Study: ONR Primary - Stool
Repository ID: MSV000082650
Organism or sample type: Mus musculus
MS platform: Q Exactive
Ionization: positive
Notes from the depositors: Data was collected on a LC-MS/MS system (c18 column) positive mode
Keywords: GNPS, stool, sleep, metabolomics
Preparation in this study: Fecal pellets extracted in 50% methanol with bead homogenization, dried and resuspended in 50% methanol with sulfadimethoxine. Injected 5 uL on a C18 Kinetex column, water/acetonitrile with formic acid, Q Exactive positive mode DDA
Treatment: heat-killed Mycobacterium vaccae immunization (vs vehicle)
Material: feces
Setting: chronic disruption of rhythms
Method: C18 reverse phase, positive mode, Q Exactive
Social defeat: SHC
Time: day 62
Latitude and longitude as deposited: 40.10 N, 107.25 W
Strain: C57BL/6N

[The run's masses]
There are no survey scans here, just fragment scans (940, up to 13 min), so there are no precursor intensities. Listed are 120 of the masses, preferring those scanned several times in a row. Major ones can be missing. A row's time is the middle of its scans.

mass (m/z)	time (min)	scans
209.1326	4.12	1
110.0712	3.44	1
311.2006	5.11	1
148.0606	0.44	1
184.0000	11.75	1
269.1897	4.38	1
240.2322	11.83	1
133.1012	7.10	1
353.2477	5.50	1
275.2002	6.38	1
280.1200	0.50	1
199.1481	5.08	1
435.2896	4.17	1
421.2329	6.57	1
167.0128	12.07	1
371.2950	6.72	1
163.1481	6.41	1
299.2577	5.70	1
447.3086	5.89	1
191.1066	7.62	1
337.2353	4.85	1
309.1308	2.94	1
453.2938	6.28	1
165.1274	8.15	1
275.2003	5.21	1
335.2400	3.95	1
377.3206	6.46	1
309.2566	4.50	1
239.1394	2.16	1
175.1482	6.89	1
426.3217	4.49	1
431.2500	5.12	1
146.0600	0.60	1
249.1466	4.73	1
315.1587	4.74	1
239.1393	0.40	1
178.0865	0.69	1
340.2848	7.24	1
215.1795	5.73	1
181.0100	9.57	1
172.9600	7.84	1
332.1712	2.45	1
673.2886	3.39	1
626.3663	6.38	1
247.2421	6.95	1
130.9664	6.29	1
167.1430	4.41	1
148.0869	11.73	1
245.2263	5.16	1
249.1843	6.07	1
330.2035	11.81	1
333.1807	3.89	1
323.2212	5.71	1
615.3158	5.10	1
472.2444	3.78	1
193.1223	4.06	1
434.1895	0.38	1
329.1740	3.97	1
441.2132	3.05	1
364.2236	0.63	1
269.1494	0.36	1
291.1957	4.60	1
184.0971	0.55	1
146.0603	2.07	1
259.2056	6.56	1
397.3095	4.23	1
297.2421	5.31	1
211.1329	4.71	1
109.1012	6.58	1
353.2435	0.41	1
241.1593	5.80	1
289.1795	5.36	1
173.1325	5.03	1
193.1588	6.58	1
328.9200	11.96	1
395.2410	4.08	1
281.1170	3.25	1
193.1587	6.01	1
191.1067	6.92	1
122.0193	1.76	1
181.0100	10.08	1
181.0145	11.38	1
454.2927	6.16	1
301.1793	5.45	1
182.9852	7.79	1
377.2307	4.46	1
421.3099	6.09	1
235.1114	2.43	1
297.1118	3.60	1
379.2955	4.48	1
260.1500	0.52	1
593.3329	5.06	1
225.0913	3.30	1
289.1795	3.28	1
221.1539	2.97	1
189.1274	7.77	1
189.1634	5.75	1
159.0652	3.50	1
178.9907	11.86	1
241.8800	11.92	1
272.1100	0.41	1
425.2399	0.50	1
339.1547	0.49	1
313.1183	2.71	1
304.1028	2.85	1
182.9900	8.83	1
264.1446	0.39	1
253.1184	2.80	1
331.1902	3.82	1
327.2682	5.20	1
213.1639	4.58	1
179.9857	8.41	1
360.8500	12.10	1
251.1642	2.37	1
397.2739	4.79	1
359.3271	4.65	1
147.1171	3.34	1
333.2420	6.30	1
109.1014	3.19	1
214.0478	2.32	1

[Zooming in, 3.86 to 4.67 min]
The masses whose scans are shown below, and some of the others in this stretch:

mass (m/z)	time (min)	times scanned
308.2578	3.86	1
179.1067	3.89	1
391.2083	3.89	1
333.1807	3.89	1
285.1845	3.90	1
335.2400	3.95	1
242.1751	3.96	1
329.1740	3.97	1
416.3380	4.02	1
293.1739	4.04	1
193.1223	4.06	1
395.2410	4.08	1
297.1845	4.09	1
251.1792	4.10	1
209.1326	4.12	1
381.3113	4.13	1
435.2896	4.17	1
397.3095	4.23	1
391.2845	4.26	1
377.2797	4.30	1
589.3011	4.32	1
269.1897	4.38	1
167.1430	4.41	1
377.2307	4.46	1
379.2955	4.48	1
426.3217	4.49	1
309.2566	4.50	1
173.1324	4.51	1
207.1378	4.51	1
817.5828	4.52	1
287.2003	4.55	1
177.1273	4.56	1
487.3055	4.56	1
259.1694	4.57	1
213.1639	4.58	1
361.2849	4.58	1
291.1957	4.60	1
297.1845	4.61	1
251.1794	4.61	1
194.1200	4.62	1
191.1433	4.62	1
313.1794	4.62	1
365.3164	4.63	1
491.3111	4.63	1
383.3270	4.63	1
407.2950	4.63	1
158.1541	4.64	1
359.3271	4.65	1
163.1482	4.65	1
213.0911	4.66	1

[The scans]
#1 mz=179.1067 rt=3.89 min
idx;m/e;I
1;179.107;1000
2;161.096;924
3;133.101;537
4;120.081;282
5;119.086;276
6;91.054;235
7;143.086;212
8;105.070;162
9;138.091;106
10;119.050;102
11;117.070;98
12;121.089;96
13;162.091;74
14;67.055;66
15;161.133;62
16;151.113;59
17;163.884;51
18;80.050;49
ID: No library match. No formula scored well. Mass differences fit H2O to 161.096, 2 H2O to 143.086, CH2O2 to 133.101, C2H4O2 to 119.086. Fragments with one fitting formula: 151.113 C10H15O+, 138.091 C8H12NO+, 133.101 C10H13+, 120.081 C8H10N+, 119.086 C9H11+, 117.070 C9H9+, 105.070 C8H9+, 91.054 C7H7+, 67.055 C5H7+. Often a marker: 120.081 (phenylalanine immonium), 91.054 (benzyl or tropylium); isomers are possible.

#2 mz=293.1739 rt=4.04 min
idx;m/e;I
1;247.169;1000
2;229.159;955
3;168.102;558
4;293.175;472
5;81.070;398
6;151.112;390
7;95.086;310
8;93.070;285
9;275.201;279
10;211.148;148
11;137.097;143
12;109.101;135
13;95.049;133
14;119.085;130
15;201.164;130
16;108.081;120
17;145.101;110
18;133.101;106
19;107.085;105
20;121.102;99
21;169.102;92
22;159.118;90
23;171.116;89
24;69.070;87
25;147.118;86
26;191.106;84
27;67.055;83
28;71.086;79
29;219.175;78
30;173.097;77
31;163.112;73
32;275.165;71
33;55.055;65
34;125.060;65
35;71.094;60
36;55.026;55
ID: Best ion formula, uncertain: C17H25O4+.
Peak formulas, by exact mass: 55.055: C4H7+; 67.055: C5H7+; 69.070: C5H9+; 71.086: C5H11+; 81.070: C6H9+; 93.070: C7H9+; 95.049: C6H7O+; 95.086: C7H11+; 107.085: C8H11+; 109.101: C8H13+; 119.085: C9H11+; 121.102: C9H13+; 125.060: C7H9O2+; 133.101: C10H13+; 137.097: C9H13O+; 145.101: C11H13+; 147.118: C11H15+; 151.112: C10H15O+; 159.118: C12H15+; 163.112: C11H15O+; 171.116: C13H15+; 173.097: C12H13O+; 191.106: C12H15O2+; 201.164: C15H21+ loss of C2H4O4; 211.148: C16H19+; 219.175: C15H23O+ loss of C2H2O3; 229.159: C16H21O+ loss of CH2O2 + H2O; 247.169: C16H23O2+ loss of CH2O2; 275.165: C17H23O3+ loss of H2O; 293.175: C17H25O4+ (precursor)

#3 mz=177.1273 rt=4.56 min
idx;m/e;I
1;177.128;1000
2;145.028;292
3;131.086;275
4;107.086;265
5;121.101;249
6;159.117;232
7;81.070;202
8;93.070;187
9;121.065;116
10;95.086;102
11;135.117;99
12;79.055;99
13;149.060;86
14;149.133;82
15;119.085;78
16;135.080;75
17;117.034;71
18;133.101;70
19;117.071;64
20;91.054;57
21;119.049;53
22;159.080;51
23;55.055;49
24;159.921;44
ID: The ion is C12H17O+.
Peak formulas, by exact mass: 55.055: C4H7+; 79.055: C6H7+ loss of C6H10O; 81.070: C6H9+ loss of C6H8O; 91.054: C7H7+ loss of C5H10O; 93.070: C7H9+ loss of C5H8O; 95.086: C7H11+ loss of C5H6O; 107.086: C8H11+ loss of C4H6O; 117.071: C9H9+ loss of C3H8O; 119.049: C8H7O+ loss of C4H10; 119.085: C9H11+ loss of C3H6O; 121.065: C8H9O+ loss of C4H8; 121.101: C9H13+ loss of C3H4O; 131.086: C10H11+ loss of C2H6O; 133.101: C10H13+ loss of C2H4O; 135.080: C9H11O+ loss of C3H6; 135.117: C10H15+ loss of C2H2O; 149.133: C11H17+ loss of CO; 159.117: C12H15+ loss of H2O; 177.128: C12H17O+ (precursor)

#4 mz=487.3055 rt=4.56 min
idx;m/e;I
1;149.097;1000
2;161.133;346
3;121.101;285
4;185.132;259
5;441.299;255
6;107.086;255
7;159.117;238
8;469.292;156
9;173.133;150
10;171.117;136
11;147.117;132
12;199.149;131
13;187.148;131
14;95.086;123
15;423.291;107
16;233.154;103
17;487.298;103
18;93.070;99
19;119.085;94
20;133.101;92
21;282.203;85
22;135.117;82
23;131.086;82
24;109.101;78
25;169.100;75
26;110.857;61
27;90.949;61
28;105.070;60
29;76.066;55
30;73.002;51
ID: The ion is C29H43O6+.
Peak formulas, by exact mass: 93.070: C7H9+; 95.086: C7H11+; 105.070: C8H9+; 107.086: C8H11+; 109.101: C8H13+; 119.085: C9H11+; 121.101: C9H13+; 131.086: C10H11+; 133.101: C10H13+; 135.117: C10H15+; 147.117: C11H15+; 149.097: C10H13O+; 159.117: C12H15+; 161.133: C12H17+; 171.117: C13H15+; 173.133: C13H17+; 185.132: C14H17+; 187.148: C14H19+; 199.149: C15H19+; 233.154: C15H21O2+; 423.291: C28H39O3+ loss of CH2O2 + H2O; 441.299: C28H41O4+ loss of CH2O2

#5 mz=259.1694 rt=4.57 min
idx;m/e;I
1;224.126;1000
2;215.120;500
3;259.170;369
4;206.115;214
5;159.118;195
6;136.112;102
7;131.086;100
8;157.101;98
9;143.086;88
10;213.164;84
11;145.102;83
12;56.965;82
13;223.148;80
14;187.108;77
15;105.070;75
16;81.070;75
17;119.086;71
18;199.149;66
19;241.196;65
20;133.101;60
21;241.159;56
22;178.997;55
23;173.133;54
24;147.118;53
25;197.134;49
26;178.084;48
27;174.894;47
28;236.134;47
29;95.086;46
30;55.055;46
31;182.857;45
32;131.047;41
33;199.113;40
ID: Best ion formula, uncertain: C17H23O2+. Much of the strong signal is not assigned to this ion.

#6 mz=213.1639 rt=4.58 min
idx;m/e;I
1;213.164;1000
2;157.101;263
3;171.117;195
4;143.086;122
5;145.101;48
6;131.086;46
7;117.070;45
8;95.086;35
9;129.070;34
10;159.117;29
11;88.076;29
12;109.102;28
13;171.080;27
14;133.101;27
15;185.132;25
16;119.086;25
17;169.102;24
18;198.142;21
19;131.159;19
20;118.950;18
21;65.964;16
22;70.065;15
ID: The ion is C16H21+.
Peak formulas, by exact mass: 95.086: C7H11+; 109.102: C8H13+; 117.070: C9H9+ loss of C7H12; 119.086: C9H11+ loss of C7H10; 129.070: C10H9+ loss of C6H12; 131.086: C10H11+ loss of C6H10; 133.101: C10H13+ loss of C6H8; 143.086: C11H11+ loss of C5H10; 145.101: C11H13+ loss of C5H8; 157.101: C12H13+ loss of C4H8; 159.117: C12H15+ loss of C4H6; 169.102: C13H13+ loss of C3H8; 171.117: C13H15+ loss of C3H6; 185.132: C14H17+ loss of C2H4; 213.164: C16H21+ (precursor)

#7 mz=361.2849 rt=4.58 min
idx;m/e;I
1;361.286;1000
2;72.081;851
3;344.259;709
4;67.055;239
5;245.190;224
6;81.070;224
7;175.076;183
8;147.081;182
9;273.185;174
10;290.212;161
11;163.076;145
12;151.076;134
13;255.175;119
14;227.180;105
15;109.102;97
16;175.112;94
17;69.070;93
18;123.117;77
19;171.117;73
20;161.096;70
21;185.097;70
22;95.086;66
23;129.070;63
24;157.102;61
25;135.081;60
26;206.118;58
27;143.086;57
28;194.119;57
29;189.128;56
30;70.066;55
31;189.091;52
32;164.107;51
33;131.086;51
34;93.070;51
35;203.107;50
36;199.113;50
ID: The ion is C22H37N2O2+.
Peak formulas, by exact mass: 67.055: C5H7+; 69.070: C5H9+; 70.066: C4H8N+; 72.081: C4H10N+; 81.070: C6H9+; 93.070: C7H9+; 95.086: C7H11+; 109.102: C8H13+; 123.117: C9H15+; 129.070: C10H9+; 131.086: C10H11+; 135.081: C9H11O+; 143.086: C11H11+; 147.081: C10H11O+; 151.076: C9H11O2+; 157.102: C12H13+; 161.096: C11H13O+; 163.076: C10H11O2+; 164.107: C10H14NO+; 171.117: C13H15+; 175.076: C11H11O2+; 175.112: C12H15O+; 185.097: C13H13O+; 189.091: C12H13O2+; 189.128: C13H17O+; 194.119: C11H16NO2+; 203.107: C13H15O2+; 206.118: C12H16NO2+; 227.180: C17H23+; 245.190: C17H25O+; 273.185: C18H25O2+ loss of C4H12N2; 290.212: C18H28NO2+ loss of C4H9N; 344.259: C22H34NO2+ loss of NH3; 361.286: C22H37N2O2+ (precursor)

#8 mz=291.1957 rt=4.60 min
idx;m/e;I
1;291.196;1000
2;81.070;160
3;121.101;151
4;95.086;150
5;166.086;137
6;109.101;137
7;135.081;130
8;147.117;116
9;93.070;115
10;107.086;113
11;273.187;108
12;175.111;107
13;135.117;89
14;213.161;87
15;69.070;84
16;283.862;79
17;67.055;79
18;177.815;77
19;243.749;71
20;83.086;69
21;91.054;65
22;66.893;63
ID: The ion is C18H27O3+.
Peak formulas, by exact mass: 67.055: C5H7+; 69.070: C5H9+; 81.070: C6H9+; 83.086: C6H11+; 91.054: C7H7+; 93.070: C7H9+; 95.086: C7H11+; 107.086: C8H11+; 109.101: C8H13+; 121.101: C9H13+; 135.081: C9H11O+; 135.117: C10H15+; 147.117: C11H15+; 175.111: C12H15O+; 291.196: C18H27O3+ (precursor)

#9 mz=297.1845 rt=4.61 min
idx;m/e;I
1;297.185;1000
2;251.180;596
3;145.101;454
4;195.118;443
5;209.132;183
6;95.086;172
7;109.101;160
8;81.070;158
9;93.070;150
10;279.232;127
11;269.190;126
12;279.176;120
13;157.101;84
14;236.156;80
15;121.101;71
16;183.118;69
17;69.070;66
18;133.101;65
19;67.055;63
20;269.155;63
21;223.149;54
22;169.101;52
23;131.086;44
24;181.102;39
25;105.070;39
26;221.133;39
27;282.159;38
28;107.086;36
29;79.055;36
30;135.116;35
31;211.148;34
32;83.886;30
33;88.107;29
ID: The ion is C20H25O2+.
Peak formulas, by exact mass: 67.055: C5H7+; 69.070: C5H9+; 79.055: C6H7+; 81.070: C6H9+; 93.070: C7H9+; 95.086: C7H11+; 105.070: C8H9+; 107.086: C8H11+; 109.101: C8H13+; 121.101: C9H13+; 131.086: C10H11+; 133.101: C10H13+; 135.116: C10H15+; 145.101: C11H13+; 157.101: C12H13+; 169.101: C13H13+; 181.102: C14H13+; 183.118: C14H15+; 195.118: C15H15+; 209.132: C16H17+ loss of C4H8O2; 211.148: C16H19+ loss of C4H6O2; 221.133: C17H17+ loss of C3H8O2; 223.149: C17H19+ loss of C3H6O2; 236.156: C18H20+•; 251.180: C19H23+ loss of CH2O2; 269.190: C19H25O+ loss of CO; 297.185: C20H25O2+ (precursor)

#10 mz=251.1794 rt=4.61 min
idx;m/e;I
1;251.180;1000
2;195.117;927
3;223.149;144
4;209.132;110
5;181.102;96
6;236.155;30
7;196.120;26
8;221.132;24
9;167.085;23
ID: The ion is C19H23+.
Peak formulas, by exact mass: 181.102: C14H13+ loss of C5H10; 195.117: C15H15+ loss of C4H8; 209.132: C16H17+ loss of C3H6; 223.149: C17H19+ loss of C2H4; 251.180: C19H23+ (precursor)

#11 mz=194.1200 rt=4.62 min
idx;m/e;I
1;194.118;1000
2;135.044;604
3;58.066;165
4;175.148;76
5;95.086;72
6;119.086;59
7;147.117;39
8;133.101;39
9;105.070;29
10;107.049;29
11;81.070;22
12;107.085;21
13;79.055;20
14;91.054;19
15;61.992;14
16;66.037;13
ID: C11H16NO2+; most likely C11H15NO2 as [M+H]+. No structure assigned.
Peak formulas, by exact mass: 58.066: C3H8N+; 95.086: C7H11+ loss of C4H5NO2; 105.070: C8H9+ loss of C3H7NO2; 107.049: C7H7O+ loss of C4H9NO; 119.086: C9H11+ loss of C2H5NO2; 133.101: C10H13+ loss of CH3NO2; 135.044: C8H7O2+ loss of C3H9N; 194.118: C11H16NO2+ (precursor)
Candidates for C11H15NO2 [M+H]+, with the chance of each: Butyl 4-aminobenzoate, CCCCOC(=O)c1ccc(N)cc1, p=0.17; pentyl pyridine-4-carboxylate, CCCCCOC(=O)c1ccncc1, p=0.04; something else, p=0.79

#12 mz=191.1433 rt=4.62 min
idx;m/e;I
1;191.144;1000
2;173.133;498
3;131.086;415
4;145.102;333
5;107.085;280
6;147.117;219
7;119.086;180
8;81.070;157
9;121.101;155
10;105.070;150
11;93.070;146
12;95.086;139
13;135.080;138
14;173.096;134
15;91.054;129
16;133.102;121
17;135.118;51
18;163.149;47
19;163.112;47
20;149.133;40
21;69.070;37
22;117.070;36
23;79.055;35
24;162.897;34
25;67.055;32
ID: The ion is C13H19O+.
Peak formulas, by exact mass: 67.055: C5H7+; 69.070: C5H9+; 79.055: C6H7+; 81.070: C6H9+; 91.054: C7H7+; 93.070: C7H9+ loss of C6H10O; 95.086: C7H11+ loss of C6H8O; 105.070: C8H9+ loss of C5H10O; 107.085: C8H11+ loss of C5H8O; 117.070: C9H9+ loss of C4H10O; 119.086: C9H11+ loss of C4H8O; 121.101: C9H13+ loss of C4H6O; 131.086: C10H11+ loss of C3H8O; 133.102: C10H13+ loss of C3H6O; 135.080: C9H11O+ loss of C4H8; 135.118: C10H15+ loss of C3H4O; 145.102: C11H13+ loss of C2H6O; 147.117: C11H15+ loss of C2H4O; 149.133: C11H17+ loss of C2H2O; 163.112: C11H15O+ loss of C2H4; 163.149: C12H19+ loss of CO; 173.133: C13H17+ loss of H2O; 191.144: C13H19O+ (precursor)

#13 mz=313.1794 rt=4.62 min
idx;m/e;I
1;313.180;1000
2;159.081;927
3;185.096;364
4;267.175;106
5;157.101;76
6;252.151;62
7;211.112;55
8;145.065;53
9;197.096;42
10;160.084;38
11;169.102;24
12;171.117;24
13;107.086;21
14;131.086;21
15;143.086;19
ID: The ion is C20H25O3+.
Peak formulas, by exact mass: 145.065: C10H9O+; 157.101: C12H13+; 159.081: C11H11O+; 185.096: C13H13O+; 197.096: C14H13O+; 211.112: C15H15O+; 267.175: C19H23O+ loss of CH2O2; 313.180: C20H25O3+ (precursor)

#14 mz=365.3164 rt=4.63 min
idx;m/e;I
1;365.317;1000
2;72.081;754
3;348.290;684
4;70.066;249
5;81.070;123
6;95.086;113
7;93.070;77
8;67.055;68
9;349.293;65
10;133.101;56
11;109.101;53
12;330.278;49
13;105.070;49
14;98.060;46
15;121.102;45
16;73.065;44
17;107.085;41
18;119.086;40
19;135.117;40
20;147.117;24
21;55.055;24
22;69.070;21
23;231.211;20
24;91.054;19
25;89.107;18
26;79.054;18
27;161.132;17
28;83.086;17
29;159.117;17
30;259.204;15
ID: The ion is C22H41N2O2+.
Peak formulas, by exact mass: 67.055: C5H7+; 70.066: C4H8N+; 72.081: C4H10N+; 73.065: C4H9O+; 81.070: C6H9+; 93.070: C7H9+; 95.086: C7H11+; 98.060: C5H8NO+; 105.070: C8H9+; 107.085: C8H11+; 109.101: C8H13+; 119.086: C9H11+; 121.102: C9H13+; 133.101: C10H13+; 135.117: C10H15+; 330.278: C22H36NO+ loss of H2O + NH3; 348.290: C22H38NO2+ loss of NH3; 365.317: C22H41N2O2+ (precursor)

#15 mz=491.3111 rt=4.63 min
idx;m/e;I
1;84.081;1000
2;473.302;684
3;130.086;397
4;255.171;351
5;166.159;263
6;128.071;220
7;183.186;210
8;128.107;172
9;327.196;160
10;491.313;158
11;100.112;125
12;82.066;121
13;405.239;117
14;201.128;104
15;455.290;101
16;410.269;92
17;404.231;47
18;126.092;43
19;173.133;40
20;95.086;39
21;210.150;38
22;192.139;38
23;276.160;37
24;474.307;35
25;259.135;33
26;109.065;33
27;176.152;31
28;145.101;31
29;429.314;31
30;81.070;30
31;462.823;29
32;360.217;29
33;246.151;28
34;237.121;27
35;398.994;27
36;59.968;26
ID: Best ion formula, uncertain: C27H43N2O6+.
Peak formulas, by exact mass: 82.066: C5H8N+; 84.081: C5H10N+; 100.112: C6H14N+; 126.092: C7H12NO+; 128.071: C6H10NO2+; 128.107: C7H14NO+; 130.086: C6H12NO2+; 166.159: C11H20N+; 183.186: C11H23N2+; 201.128: C14H17O+; 255.171: C13H23N2O3+; 327.196: C21H27O3+; 405.239: C22H33N2O5+ loss of C5H10O; 410.269: C26H36NO3+; 455.290: C27H39N2O4+ loss of 2 H2O; 473.302: C27H41N2O5+ loss of H2O; 491.313: C27H43N2O6+ (precursor)

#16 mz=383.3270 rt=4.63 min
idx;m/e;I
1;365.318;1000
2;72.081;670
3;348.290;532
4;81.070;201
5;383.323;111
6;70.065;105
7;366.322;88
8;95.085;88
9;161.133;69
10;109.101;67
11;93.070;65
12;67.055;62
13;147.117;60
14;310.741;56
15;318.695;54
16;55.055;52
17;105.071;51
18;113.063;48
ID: C22H43N2O3+; most likely C22H42N2O3 as [M+H]+. No structure assigned.
Peak formulas, by exact mass: 55.055: C4H7+; 67.055: C5H7+; 70.065: C4H8N+; 72.081: C4H10N+; 81.070: C6H9+; 93.070: C7H9+; 95.085: C7H11+; 105.071: C8H9+; 109.101: C8H13+; 147.117: C11H15+; 161.133: C12H17+; 348.290: C22H38NO2+ loss of H2O + NH3; 365.318: C22H41N2O2+ loss of H2O; 383.323: C22H43N2O3+ (precursor)

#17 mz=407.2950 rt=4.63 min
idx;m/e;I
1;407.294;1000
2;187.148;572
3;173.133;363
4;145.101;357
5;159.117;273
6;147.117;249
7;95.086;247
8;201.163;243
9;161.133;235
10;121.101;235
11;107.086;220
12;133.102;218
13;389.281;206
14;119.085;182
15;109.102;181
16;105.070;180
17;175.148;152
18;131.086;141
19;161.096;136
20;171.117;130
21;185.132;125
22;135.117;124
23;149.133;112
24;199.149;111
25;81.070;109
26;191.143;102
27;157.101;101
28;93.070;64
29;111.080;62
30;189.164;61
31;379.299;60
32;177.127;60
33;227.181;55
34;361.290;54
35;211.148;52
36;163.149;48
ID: Precursor ion composition C28H39O2+; no structure assigned.
Peak formulas, by exact mass: 81.070: C6H9+; 93.070: C7H9+; 95.086: C7H11+; 105.070: C8H9+; 107.086: C8H11+; 109.102: C8H13+; 111.080: C7H11O+; 119.085: C9H11+; 121.101: C9H13+; 131.086: C10H11+; 133.102: C10H13+; 135.117: C10H15+; 145.101: C11H13+; 147.117: C11H15+; 149.133: C11H17+; 157.101: C12H13+; 159.117: C12H15+; 161.096: C11H13O+; 161.133: C12H17+; 163.149: C12H19+; 171.117: C13H15+; 173.133: C13H17+; 175.148: C13H19+; 177.127: C12H17O+; 185.132: C14H17+; 187.148: C14H19+; 189.164: C14H21+; 191.143: C13H19O+; 199.149: C15H19+; 201.163: C15H21+; 211.148: C16H19+; 361.290: C27H37+ loss of CH2O2; 379.299: C27H39O+ loss of CO; 407.294: C28H39O2+ (precursor)

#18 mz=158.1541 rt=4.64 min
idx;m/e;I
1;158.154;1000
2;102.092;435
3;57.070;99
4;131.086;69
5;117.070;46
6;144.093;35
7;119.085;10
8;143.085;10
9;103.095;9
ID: C9H20NO+; most likely C9H19NO as [M+H]+. No structure assigned. A better scan would help confirm this.
Peak formulas, by exact mass: 57.070: C4H9+; 102.092: C5H12NO+ loss of C4H8; 158.154: C9H20NO+ (precursor)

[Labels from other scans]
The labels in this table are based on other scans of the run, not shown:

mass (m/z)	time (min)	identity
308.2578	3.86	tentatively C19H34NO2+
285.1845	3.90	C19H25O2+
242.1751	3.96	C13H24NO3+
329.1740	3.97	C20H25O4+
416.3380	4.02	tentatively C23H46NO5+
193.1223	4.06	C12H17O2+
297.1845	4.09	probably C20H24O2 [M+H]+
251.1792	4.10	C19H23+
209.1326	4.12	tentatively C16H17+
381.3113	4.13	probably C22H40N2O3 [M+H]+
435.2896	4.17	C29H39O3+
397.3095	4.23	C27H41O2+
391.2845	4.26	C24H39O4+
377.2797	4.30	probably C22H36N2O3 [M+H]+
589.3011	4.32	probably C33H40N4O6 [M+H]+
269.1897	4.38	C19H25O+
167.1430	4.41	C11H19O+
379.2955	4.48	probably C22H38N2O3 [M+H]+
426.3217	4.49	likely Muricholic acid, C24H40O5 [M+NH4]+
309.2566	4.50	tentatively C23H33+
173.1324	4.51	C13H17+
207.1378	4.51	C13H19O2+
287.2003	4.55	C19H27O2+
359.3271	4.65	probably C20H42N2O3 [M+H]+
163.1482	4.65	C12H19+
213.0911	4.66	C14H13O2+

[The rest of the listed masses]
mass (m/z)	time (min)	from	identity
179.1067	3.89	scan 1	unknown
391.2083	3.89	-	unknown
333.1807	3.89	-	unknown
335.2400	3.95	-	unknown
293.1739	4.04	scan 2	tentatively C17H25O4+
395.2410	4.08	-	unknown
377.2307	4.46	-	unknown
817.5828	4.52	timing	probably [2M+H]+ of the molecule that gives 426.3217 (likely Muricholic acid)
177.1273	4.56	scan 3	C12H17O+
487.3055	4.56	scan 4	C29H43O6+
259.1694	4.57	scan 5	tentatively C17H23O2+ (the spectrum may be mixed)
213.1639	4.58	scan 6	C16H21+
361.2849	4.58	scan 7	C22H37N2O2+
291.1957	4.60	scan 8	C18H27O3+
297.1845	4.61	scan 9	C20H25O2+
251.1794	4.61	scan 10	C19H23+
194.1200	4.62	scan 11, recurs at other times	probably C11H15NO2 [M+H]+ (perhaps background, or a peak's tail)
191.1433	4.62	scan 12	C13H19O+
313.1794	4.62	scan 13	C20H25O3+
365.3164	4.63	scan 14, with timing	probably [M+H-H2O]+ of the molecule that gives 383.3270 (C22H42N2O3)
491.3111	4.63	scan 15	tentatively C27H43N2O6+
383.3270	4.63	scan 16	probably C22H42N2O3 [M+H]+
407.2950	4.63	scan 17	C28H39O2+
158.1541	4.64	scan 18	probably C9H19NO [M+H]+

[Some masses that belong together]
- At 4.49 min, 2 masses probably come from one molecule, likely Muricholic acid (C24H40O5): 426.3217 [M+NH4]+ and 817.5828 [2M+H]+.
- At 4.63 min, 2 masses probably come from one molecule, C22H42N2O3: 383.3270 [M+H]+ and 365.3164 [M+H-H2O]+.